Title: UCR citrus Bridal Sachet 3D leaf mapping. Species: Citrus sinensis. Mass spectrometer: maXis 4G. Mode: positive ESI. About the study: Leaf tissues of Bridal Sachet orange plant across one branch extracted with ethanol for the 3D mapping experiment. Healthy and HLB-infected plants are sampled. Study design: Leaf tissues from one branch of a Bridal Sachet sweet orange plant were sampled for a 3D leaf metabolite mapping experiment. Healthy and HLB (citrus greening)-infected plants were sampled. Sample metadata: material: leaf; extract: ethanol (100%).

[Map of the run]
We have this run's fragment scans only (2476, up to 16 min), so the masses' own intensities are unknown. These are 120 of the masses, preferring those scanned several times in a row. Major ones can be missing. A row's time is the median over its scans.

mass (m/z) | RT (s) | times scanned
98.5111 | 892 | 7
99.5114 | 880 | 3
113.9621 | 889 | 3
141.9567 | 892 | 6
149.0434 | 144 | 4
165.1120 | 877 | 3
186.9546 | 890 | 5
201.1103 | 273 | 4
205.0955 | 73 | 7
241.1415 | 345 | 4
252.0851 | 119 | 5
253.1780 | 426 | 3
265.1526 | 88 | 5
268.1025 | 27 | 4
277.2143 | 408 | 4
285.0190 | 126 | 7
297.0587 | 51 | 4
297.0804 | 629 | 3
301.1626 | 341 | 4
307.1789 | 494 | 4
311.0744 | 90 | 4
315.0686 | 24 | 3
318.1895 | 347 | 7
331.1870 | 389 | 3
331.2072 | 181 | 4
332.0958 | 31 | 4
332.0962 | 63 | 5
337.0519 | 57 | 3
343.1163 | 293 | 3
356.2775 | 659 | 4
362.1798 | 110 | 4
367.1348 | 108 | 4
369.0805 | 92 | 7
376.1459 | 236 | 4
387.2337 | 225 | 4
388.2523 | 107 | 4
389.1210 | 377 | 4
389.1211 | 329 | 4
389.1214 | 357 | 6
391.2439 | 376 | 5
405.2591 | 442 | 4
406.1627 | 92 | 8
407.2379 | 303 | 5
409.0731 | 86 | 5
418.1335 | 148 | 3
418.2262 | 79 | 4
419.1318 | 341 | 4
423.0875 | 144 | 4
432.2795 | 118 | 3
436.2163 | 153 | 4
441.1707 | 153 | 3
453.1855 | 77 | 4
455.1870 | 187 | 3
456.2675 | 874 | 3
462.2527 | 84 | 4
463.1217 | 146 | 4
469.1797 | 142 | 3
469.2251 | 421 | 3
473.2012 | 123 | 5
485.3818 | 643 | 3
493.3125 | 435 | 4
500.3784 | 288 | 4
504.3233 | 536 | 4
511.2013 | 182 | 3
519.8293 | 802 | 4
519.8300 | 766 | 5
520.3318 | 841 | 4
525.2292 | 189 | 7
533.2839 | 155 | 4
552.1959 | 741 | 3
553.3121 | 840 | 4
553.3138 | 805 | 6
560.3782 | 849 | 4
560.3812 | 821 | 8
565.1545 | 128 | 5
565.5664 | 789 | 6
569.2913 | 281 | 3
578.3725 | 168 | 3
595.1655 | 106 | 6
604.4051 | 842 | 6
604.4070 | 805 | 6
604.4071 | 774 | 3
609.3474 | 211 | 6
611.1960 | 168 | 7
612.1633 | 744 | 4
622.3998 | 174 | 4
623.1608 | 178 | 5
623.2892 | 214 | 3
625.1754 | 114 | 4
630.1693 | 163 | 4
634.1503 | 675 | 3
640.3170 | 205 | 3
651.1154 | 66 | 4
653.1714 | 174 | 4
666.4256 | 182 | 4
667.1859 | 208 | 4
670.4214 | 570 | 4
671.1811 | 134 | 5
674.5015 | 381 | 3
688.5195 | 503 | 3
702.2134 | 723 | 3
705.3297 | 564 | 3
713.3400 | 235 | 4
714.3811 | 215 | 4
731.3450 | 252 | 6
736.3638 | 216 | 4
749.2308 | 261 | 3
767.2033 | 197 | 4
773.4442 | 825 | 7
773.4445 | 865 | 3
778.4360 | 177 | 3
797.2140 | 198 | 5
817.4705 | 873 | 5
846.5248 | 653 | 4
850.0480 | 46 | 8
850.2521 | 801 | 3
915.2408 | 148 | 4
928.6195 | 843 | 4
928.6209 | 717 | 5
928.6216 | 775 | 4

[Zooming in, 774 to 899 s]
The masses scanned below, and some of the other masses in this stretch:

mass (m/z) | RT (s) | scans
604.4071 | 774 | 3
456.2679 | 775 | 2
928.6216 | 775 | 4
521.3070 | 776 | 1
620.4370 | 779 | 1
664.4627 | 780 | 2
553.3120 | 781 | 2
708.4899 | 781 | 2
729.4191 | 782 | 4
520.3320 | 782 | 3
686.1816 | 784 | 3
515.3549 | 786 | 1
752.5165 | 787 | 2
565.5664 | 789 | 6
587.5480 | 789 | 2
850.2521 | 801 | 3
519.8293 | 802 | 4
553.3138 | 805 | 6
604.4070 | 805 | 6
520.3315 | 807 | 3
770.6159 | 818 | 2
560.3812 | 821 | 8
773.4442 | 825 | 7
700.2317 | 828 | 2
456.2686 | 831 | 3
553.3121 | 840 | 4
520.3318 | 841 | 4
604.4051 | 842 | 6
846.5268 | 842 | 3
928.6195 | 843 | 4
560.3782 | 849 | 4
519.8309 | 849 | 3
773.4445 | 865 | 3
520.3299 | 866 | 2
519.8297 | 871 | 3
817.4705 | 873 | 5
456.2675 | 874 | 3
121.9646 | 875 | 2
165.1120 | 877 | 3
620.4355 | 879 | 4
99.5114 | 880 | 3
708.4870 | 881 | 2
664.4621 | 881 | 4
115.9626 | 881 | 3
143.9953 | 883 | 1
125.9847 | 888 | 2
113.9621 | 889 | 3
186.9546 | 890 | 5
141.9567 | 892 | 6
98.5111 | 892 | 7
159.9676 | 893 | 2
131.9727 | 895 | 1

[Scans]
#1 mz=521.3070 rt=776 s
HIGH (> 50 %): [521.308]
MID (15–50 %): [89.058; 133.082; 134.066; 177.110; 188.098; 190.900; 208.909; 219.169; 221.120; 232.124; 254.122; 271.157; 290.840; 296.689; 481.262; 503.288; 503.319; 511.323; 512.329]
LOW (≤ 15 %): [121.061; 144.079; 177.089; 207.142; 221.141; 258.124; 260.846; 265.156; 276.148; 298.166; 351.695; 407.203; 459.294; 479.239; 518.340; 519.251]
Tentative composition C27H46NaO8+. This spectrum alone may not be enough to confirm it.

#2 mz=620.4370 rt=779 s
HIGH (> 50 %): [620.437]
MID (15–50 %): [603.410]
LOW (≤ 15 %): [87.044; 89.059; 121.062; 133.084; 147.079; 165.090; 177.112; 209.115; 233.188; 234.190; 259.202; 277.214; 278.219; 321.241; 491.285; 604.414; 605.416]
[M+NH4]+ of C32H58O10; best candidate, uncertain: Igepal CA, CC(C)(C)CC(C)(C)c1ccc(OCCOCCOCCOCCOCCOCCOCCOCCOCCO)cc1. Class: Benzene and substituted derivatives.
Structure candidates for C32H58O10 [M+NH4]+, most likely first:
- Igepal CA, CC(C)(C)CC(C)(C)c1ccc(OCCOCCOCCOCCOCCOCCOCCOCCOCCO)cc1 (60%)
- CCCCCCCCc1ccc(OCCOCCOCCOCCOCCOCCOCCOCCOCCO)cc1 (13%)
- other (27%)
Peak formulas, by exact mass:
- 89.059 = C4H9O2+
- 133.084 = C6H13O3+
- 147.079 = C10H11O+
- 165.090 = C10H13O2+
- 177.112 = C8H17O4+
- 209.115 = C12H17O3+
- 233.188 = C16H25O+
- 277.214 = C18H29O2+
- 321.241 = C20H33O3+
- 491.285 = C24H43O10+
- 603.410 = C32H59O10+
- 620.437 = C32H62NO10+ precursor

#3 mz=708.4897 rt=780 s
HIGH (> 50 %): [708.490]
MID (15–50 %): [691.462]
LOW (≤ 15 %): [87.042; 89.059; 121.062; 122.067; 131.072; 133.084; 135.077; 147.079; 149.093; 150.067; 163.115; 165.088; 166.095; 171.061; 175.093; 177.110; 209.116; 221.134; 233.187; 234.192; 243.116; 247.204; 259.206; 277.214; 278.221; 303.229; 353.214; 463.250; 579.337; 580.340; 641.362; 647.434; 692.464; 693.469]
[M+NH4]+ of C36H66O12; best candidate, uncertain: Octoxynol-11, CC(C)(C)CC(C)(C)c1ccc(OCCOCCOCCOCCOCCOCCOCCOCCOCCOCCOCCO)cc1.
Structure candidates for C36H66O12 [M+NH4]+, most likely first:
- Octoxynol-11, CC(C)(C)CC(C)(C)c1ccc(OCCOCCOCCOCCOCCOCCOCCOCCOCCOCCOCCO)cc1 (51%)
- CCCCCCCCc1ccc(OCCOCCOCCOCCOCCOCCOCCOCCOCCOCCOCCO)cc1 (11%)
- other (38%)
Peak formulas, by exact mass:
- 87.042 = C4H7O2+
- 89.059 = C4H9O2+
- 121.062 = C8H9O+
- 133.084 = C6H13O3+
- 147.079 = C10H11O+
- 177.110 = C8H17O4+
- 209.116 = C12H17O3+
- 233.187 = C16H25O+
- 243.116 = C19H15+
- 247.204 = C17H27O+
- 259.206 = C18H27O+
- 277.214 = C18H29O2+
- 303.229 = C20H31O2+
- 353.214 = C16H33O8+
- 463.250 = C22H39O10+
- 579.337 = C28H51O12+
- 647.434 = C34H63O11+
- 691.462 = C36H67O12+
- 708.490 = C36H70NO12+ precursor

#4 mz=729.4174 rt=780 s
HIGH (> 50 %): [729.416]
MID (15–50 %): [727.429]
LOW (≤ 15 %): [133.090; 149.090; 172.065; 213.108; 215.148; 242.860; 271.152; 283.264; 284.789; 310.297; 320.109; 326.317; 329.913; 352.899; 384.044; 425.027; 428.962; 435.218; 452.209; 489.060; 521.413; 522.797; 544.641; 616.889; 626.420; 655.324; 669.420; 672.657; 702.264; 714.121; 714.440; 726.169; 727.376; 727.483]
Tentative composition C39H62NaO11+. This scan alone may not settle the call.

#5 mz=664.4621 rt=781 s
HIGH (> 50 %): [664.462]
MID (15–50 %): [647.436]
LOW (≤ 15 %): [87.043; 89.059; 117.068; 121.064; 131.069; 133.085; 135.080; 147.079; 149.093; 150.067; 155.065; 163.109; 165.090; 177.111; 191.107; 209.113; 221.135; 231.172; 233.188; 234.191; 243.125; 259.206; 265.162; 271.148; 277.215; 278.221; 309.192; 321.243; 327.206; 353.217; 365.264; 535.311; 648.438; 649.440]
[M+NH4]+ of C34H62O11; best candidate, uncertain: Oxtoxynol-10, CC(C)(C)CC(C)(C)c1ccc(OCCOCCOCCOCCOCCOCCOCCOCCOCCOCCO)cc1.
Structure candidates for C34H62O11 [M+NH4]+, most likely first:
- Oxtoxynol-10, CC(C)(C)CC(C)(C)c1ccc(OCCOCCOCCOCCOCCOCCOCCOCCOCCOCCO)cc1 (60%)
- CCCCCCCCc1ccc(OCCOCCOCCOCCOCCOCCOCCOCCOCCOCCO)cc1 (10%)
- CCCCCC(C)(C)c1ccc(OCCOCCOCCOCCOCCOCCOCCOCCOCCOCCO)cc1 (4%)
- other (26%)
Peak formulas, by exact mass:
- 87.043 = C4H7O2+
- 89.059 = C4H9O2+
- 117.068 = C9H9+
- 121.064 = C8H9O+
- 133.085 = C6H13O3+
- 135.080 = C9H11O+
- 147.079 = C10H11O+
- 165.090 = C10H13O2+
- 177.111 = C8H17O4+
- 191.107 = C12H15O2+
- 221.135 = C10H21O5+
- 231.172 = C16H23O+
- 233.188 = C16H25O+
- 259.206 = C18H27O+
- 265.162 = C12H25O6+
- 277.215 = C18H29O2+
- 535.311 = C26H47O11+
- 647.436 = C34H63O11+
- 664.462 = C34H66NO11+ precursor

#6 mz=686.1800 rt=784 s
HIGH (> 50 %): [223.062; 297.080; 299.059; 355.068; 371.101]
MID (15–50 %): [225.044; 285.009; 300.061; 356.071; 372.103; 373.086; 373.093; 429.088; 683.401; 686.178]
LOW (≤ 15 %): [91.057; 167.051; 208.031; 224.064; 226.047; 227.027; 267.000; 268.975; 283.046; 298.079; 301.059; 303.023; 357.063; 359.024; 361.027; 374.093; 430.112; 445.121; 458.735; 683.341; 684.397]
Reads as siloxane background ion. This scan alone may not settle the call.

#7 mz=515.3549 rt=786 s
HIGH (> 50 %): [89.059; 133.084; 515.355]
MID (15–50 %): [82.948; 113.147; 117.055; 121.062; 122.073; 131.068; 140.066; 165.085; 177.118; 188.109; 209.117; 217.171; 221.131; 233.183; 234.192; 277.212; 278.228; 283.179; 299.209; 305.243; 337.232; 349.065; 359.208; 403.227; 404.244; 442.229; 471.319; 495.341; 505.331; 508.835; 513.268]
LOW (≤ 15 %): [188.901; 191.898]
Tentative composition C28H51O8+. This scan alone may not settle the call. Some main peaks are unassigned, so the spectrum may be mixed.

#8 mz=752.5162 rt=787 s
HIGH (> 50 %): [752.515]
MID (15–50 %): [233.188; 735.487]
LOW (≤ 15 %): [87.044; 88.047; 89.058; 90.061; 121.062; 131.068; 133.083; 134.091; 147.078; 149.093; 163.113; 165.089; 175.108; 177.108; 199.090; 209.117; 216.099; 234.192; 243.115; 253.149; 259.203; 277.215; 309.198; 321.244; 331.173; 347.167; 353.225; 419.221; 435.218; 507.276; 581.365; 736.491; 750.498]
Tentatively CC(C)(C)CC(C)(C)c1ccc(OCCOCCOCCOCCOCCOCCOCCOCCOCCOCCOCCOCCO)cc1 or a related isomer (C38H70O13, [M+NH4]+).
Structure candidates for C38H70O13 [M+NH4]+, most likely first:
- CC(C)(C)CC(C)(C)c1ccc(OCCOCCOCCOCCOCCOCCOCCOCCOCCOCCOCCOCCO)cc1 (47%)
- CCCCCCCCc1ccc(OCCOCCOCCOCCOCCOCCOCCOCCOCCOCCOCCOCCO)cc1 (12%)
- other (41%)
Peak formulas, by exact mass:
- 87.044 = C4H7O2+
- 89.058 = C4H9O2+
- 121.062 = C8H9O+
- 131.068 = C6H11O3+
- 147.078 = C10H11O+
- 165.089 = C10H13O2+
- 209.117 = C12H17O3+
- 216.099 = C13H14NO2+
- 233.188 = C16H25O+
- 243.115 = C19H15+
- 259.203 = C18H27O+
- 277.215 = C18H29O2+
- 331.173 = C16H27O7+
- 347.167 = C16H27O8+
- 353.225 = C27H29+
- 419.221 = C20H35O9+
- 435.218 = C20H35O10+
- 507.276 = C24H43O11+
- 735.487 = C38H71O13+
- 752.515 = C38H74NO13+ precursor

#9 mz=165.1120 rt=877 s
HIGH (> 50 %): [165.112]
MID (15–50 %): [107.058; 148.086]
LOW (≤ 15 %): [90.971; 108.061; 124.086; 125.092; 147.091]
Likely formula C8H12N4 ([M+H]+, ion C8H13N4+).
Structure candidates for C8H12N4 [M+H]+, most likely first:
- N'-(5,6-dimethylpyrazin-2-yl)ethanimidamide, CC(N)=Nc1cnc(C)c(C)n1 (12%)
- N'-(4-hydrazinylphenyl)ethanimidamide, CC(N)=Nc1ccc(NN)cc1 (5%)
- N'-(3-hydrazinylphenyl)ethanimidamide, CC(N)=Nc1cccc(NN)c1 (3%)
- other (80%)
Peak formulas, by exact mass:
- 124.086 = C6H10N3+
- 148.086 = C8H10N3+
- 165.112 = C8H13N4+ precursor

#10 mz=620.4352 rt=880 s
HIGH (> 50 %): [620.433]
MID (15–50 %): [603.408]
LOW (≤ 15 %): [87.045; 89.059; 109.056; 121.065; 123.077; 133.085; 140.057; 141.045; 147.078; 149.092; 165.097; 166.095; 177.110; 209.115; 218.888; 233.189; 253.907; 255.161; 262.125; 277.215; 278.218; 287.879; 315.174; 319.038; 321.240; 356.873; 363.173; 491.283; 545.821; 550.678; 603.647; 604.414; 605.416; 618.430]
[M+NH4]+ of C32H58O10; best candidate, uncertain: Igepal CA, CC(C)(C)CC(C)(C)c1ccc(OCCOCCOCCOCCOCCOCCOCCOCCOCCO)cc1. Class: Benzene and substituted derivatives.
Structure candidates for C32H58O10 [M+NH4]+, most likely first:
- Igepal CA, CC(C)(C)CC(C)(C)c1ccc(OCCOCCOCCOCCOCCOCCOCCOCCOCCO)cc1 (56%)
- CCCCCCCCc1ccc(OCCOCCOCCOCCOCCOCCOCCOCCOCCO)cc1 (13%)
- other (31%)
Peak formulas, by exact mass:
- 87.045 = C4H7O2+
- 89.059 = C4H9O2+
- 121.065 = C8H9O+
- 133.085 = C6H13O3+
- 177.110 = C8H17O4+
- 209.115 = C12H17O3+
- 233.189 = C16H25O+
- 262.125 = C11H20NO6+
- 277.215 = C18H29O2+
- 315.174 = C23H23O+
- 321.240 = C20H33O3+
- 491.283 = C24H43O10+
- 603.408 = C32H59O10+
- 620.433 = C32H62NO10+ precursor

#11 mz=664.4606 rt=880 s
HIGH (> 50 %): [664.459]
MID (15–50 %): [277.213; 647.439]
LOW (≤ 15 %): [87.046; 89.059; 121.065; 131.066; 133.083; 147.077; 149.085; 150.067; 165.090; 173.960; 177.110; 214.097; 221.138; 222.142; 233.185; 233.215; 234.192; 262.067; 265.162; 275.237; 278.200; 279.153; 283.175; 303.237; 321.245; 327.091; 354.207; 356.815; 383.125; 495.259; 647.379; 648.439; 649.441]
Tentative composition C34H66NO11+. Class: Phenol ethers.
Peak formulas, by exact mass:
- 89.059 = C4H9O2+
- 121.065 = C8H9O+
- 165.090 = C10H13O2+
- 177.110 = C8H17O4+
- 221.138 = C10H21O5+
- 265.162 = C12H25O6+
- 275.237 = C19H31O+
- 277.213 = C18H29O2+
- 327.091 = C11H19O11+
- 664.459 = C34H66NO11+ precursor

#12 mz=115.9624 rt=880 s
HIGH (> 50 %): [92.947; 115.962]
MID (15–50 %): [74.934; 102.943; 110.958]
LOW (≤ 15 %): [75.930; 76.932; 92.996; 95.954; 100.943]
Reads as inorganic or metal-containing ion.

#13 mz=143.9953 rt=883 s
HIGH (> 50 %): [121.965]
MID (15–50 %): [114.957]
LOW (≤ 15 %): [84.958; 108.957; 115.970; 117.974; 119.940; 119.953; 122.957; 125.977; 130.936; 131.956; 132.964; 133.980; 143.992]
Reads as inorganic or metal-containing ion. This scan alone may not settle the call.

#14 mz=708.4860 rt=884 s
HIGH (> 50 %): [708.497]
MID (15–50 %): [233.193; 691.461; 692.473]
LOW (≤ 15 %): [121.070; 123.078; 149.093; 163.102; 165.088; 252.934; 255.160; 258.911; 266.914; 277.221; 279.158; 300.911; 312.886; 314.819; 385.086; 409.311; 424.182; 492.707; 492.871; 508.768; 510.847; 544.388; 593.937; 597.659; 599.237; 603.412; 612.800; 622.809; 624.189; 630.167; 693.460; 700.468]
Ion formula C36H70NO12+; adduct and structure open. This scan alone may not settle the call.

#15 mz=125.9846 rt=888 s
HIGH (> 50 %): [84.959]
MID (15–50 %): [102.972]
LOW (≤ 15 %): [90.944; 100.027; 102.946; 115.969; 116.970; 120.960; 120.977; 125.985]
Reads as calcium adduct ion (CaC3H4NO2+).

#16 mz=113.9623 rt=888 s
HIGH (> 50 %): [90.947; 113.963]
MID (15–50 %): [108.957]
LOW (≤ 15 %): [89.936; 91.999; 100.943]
Reads as iron adduct ion (FeC2H4NO+). This scan alone may not settle the call.

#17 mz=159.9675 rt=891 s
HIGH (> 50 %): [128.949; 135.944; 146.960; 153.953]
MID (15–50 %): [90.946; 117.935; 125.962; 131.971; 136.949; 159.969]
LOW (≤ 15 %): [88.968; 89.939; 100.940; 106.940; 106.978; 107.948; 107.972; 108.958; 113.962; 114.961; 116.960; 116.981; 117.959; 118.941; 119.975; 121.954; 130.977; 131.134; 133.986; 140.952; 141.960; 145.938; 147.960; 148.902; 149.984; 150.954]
Reads as inorganic or metal-containing ion.

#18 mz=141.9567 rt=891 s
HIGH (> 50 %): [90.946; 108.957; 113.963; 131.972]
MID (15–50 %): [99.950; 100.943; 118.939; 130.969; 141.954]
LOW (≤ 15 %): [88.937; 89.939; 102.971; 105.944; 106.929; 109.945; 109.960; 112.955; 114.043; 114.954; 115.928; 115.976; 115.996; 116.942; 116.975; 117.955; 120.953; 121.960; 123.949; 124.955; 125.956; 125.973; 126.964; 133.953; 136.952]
Reads as inorganic or metal-containing ion.

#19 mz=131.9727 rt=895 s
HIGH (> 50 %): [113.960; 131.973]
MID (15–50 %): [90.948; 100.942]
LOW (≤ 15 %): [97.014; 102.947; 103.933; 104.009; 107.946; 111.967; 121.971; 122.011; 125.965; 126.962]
Reads as inorganic or metal-containing ion. This scan alone may not settle the call.

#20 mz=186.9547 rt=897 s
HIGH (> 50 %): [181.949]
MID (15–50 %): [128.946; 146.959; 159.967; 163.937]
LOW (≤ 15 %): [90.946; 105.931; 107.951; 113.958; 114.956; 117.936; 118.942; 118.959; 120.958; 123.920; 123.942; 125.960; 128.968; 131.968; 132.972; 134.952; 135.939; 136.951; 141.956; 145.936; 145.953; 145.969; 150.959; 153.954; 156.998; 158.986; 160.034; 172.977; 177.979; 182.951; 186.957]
Reads as inorganic or metal-containing ion.

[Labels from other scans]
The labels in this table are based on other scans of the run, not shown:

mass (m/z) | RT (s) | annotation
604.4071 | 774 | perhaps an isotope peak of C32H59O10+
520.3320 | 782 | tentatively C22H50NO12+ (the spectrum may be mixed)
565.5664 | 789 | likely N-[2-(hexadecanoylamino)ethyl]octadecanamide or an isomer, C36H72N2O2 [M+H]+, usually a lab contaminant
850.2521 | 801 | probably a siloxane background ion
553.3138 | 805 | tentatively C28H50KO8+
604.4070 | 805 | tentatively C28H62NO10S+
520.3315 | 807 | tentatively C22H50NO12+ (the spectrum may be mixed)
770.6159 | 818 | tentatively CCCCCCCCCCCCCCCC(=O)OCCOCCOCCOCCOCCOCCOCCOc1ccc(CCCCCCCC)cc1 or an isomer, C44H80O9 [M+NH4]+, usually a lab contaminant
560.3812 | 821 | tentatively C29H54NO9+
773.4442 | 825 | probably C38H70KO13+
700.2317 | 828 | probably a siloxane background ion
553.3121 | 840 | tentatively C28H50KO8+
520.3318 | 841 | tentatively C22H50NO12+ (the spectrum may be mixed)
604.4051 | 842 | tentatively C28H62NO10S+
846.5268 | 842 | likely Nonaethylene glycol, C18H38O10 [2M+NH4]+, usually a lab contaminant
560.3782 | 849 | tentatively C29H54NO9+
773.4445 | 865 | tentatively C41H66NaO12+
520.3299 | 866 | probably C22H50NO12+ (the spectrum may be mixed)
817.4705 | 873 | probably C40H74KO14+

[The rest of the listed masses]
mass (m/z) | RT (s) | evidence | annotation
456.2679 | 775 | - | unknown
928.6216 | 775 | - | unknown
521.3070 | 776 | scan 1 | tentatively C27H46NaO8+
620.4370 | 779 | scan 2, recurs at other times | tentatively Igepal CA, C32H58O10 [M+NH4]+, usually a lab contaminant (perhaps background, or a peak's tail)
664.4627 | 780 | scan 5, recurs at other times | tentatively Oxtoxynol-10, C34H62O11 [M+NH4]+, usually a lab contaminant (perhaps background, or a peak's tail)
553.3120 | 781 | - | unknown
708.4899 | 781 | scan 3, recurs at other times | tentatively Octoxynol-11, C36H66O12 [M+NH4]+, usually a lab contaminant (perhaps background, or a peak's tail)
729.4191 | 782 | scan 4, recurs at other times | tentatively C39H62NaO11+ (perhaps background, or a peak's tail)
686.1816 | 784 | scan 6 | probably a siloxane background ion
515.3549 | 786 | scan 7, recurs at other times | tentatively C28H51O8+ (the spectrum may be mixed) (perhaps background, or a peak's tail)
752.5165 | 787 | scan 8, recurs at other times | tentatively CC(C)(C)CC(C)(C)c1ccc(OCCOCCOCCOCCOCCOCCOCCOCCOCCOCCOCCOCCO)cc1 or an isomer, C38H70O13 [M+NH4]+, usually a lab contaminant (perhaps background, or a peak's tail)
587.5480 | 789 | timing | probably [M+Na]+ of the molecule that gives 565.5664 (likely N-[2-(hexadecanoylamino)ethyl]octadecanamide or an isomer), usually a lab contaminant
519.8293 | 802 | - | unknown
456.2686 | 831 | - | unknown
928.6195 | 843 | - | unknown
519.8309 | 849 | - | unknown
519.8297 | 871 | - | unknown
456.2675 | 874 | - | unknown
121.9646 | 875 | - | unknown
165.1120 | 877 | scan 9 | probably C8H12N4 [M+H]+
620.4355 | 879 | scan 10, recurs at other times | tentatively Igepal CA, C32H58O10 [M+NH4]+, usually a lab contaminant (perhaps background, or a peak's tail)
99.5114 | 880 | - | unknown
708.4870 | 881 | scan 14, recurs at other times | probably C36H70NO12+ (perhaps background, or a peak's tail)
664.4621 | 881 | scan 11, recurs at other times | tentatively C34H66NO11+ (perhaps background, or a peak's tail)
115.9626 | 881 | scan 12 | probably an inorganic or metal-containing ion
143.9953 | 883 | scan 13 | probably an inorganic or metal-containing ion
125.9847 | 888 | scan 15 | probably a calcium adduct ion
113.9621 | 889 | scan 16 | probably an iron adduct ion
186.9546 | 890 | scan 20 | probably an inorganic or metal-containing ion
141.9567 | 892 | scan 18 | probably an inorganic or metal-containing ion
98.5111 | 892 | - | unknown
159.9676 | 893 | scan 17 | probably an inorganic or metal-containing ion
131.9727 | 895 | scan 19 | probably an inorganic or metal-containing ion

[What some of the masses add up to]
- At 789 s, 2 masses probably come from one molecule, likely N-[2-(hexadecanoylamino)ethyl]octadecanamide or an isomer (C36H72N2O2), usually a lab contaminant: 565.5664 [M+H]+ and 587.5480 [M+Na]+.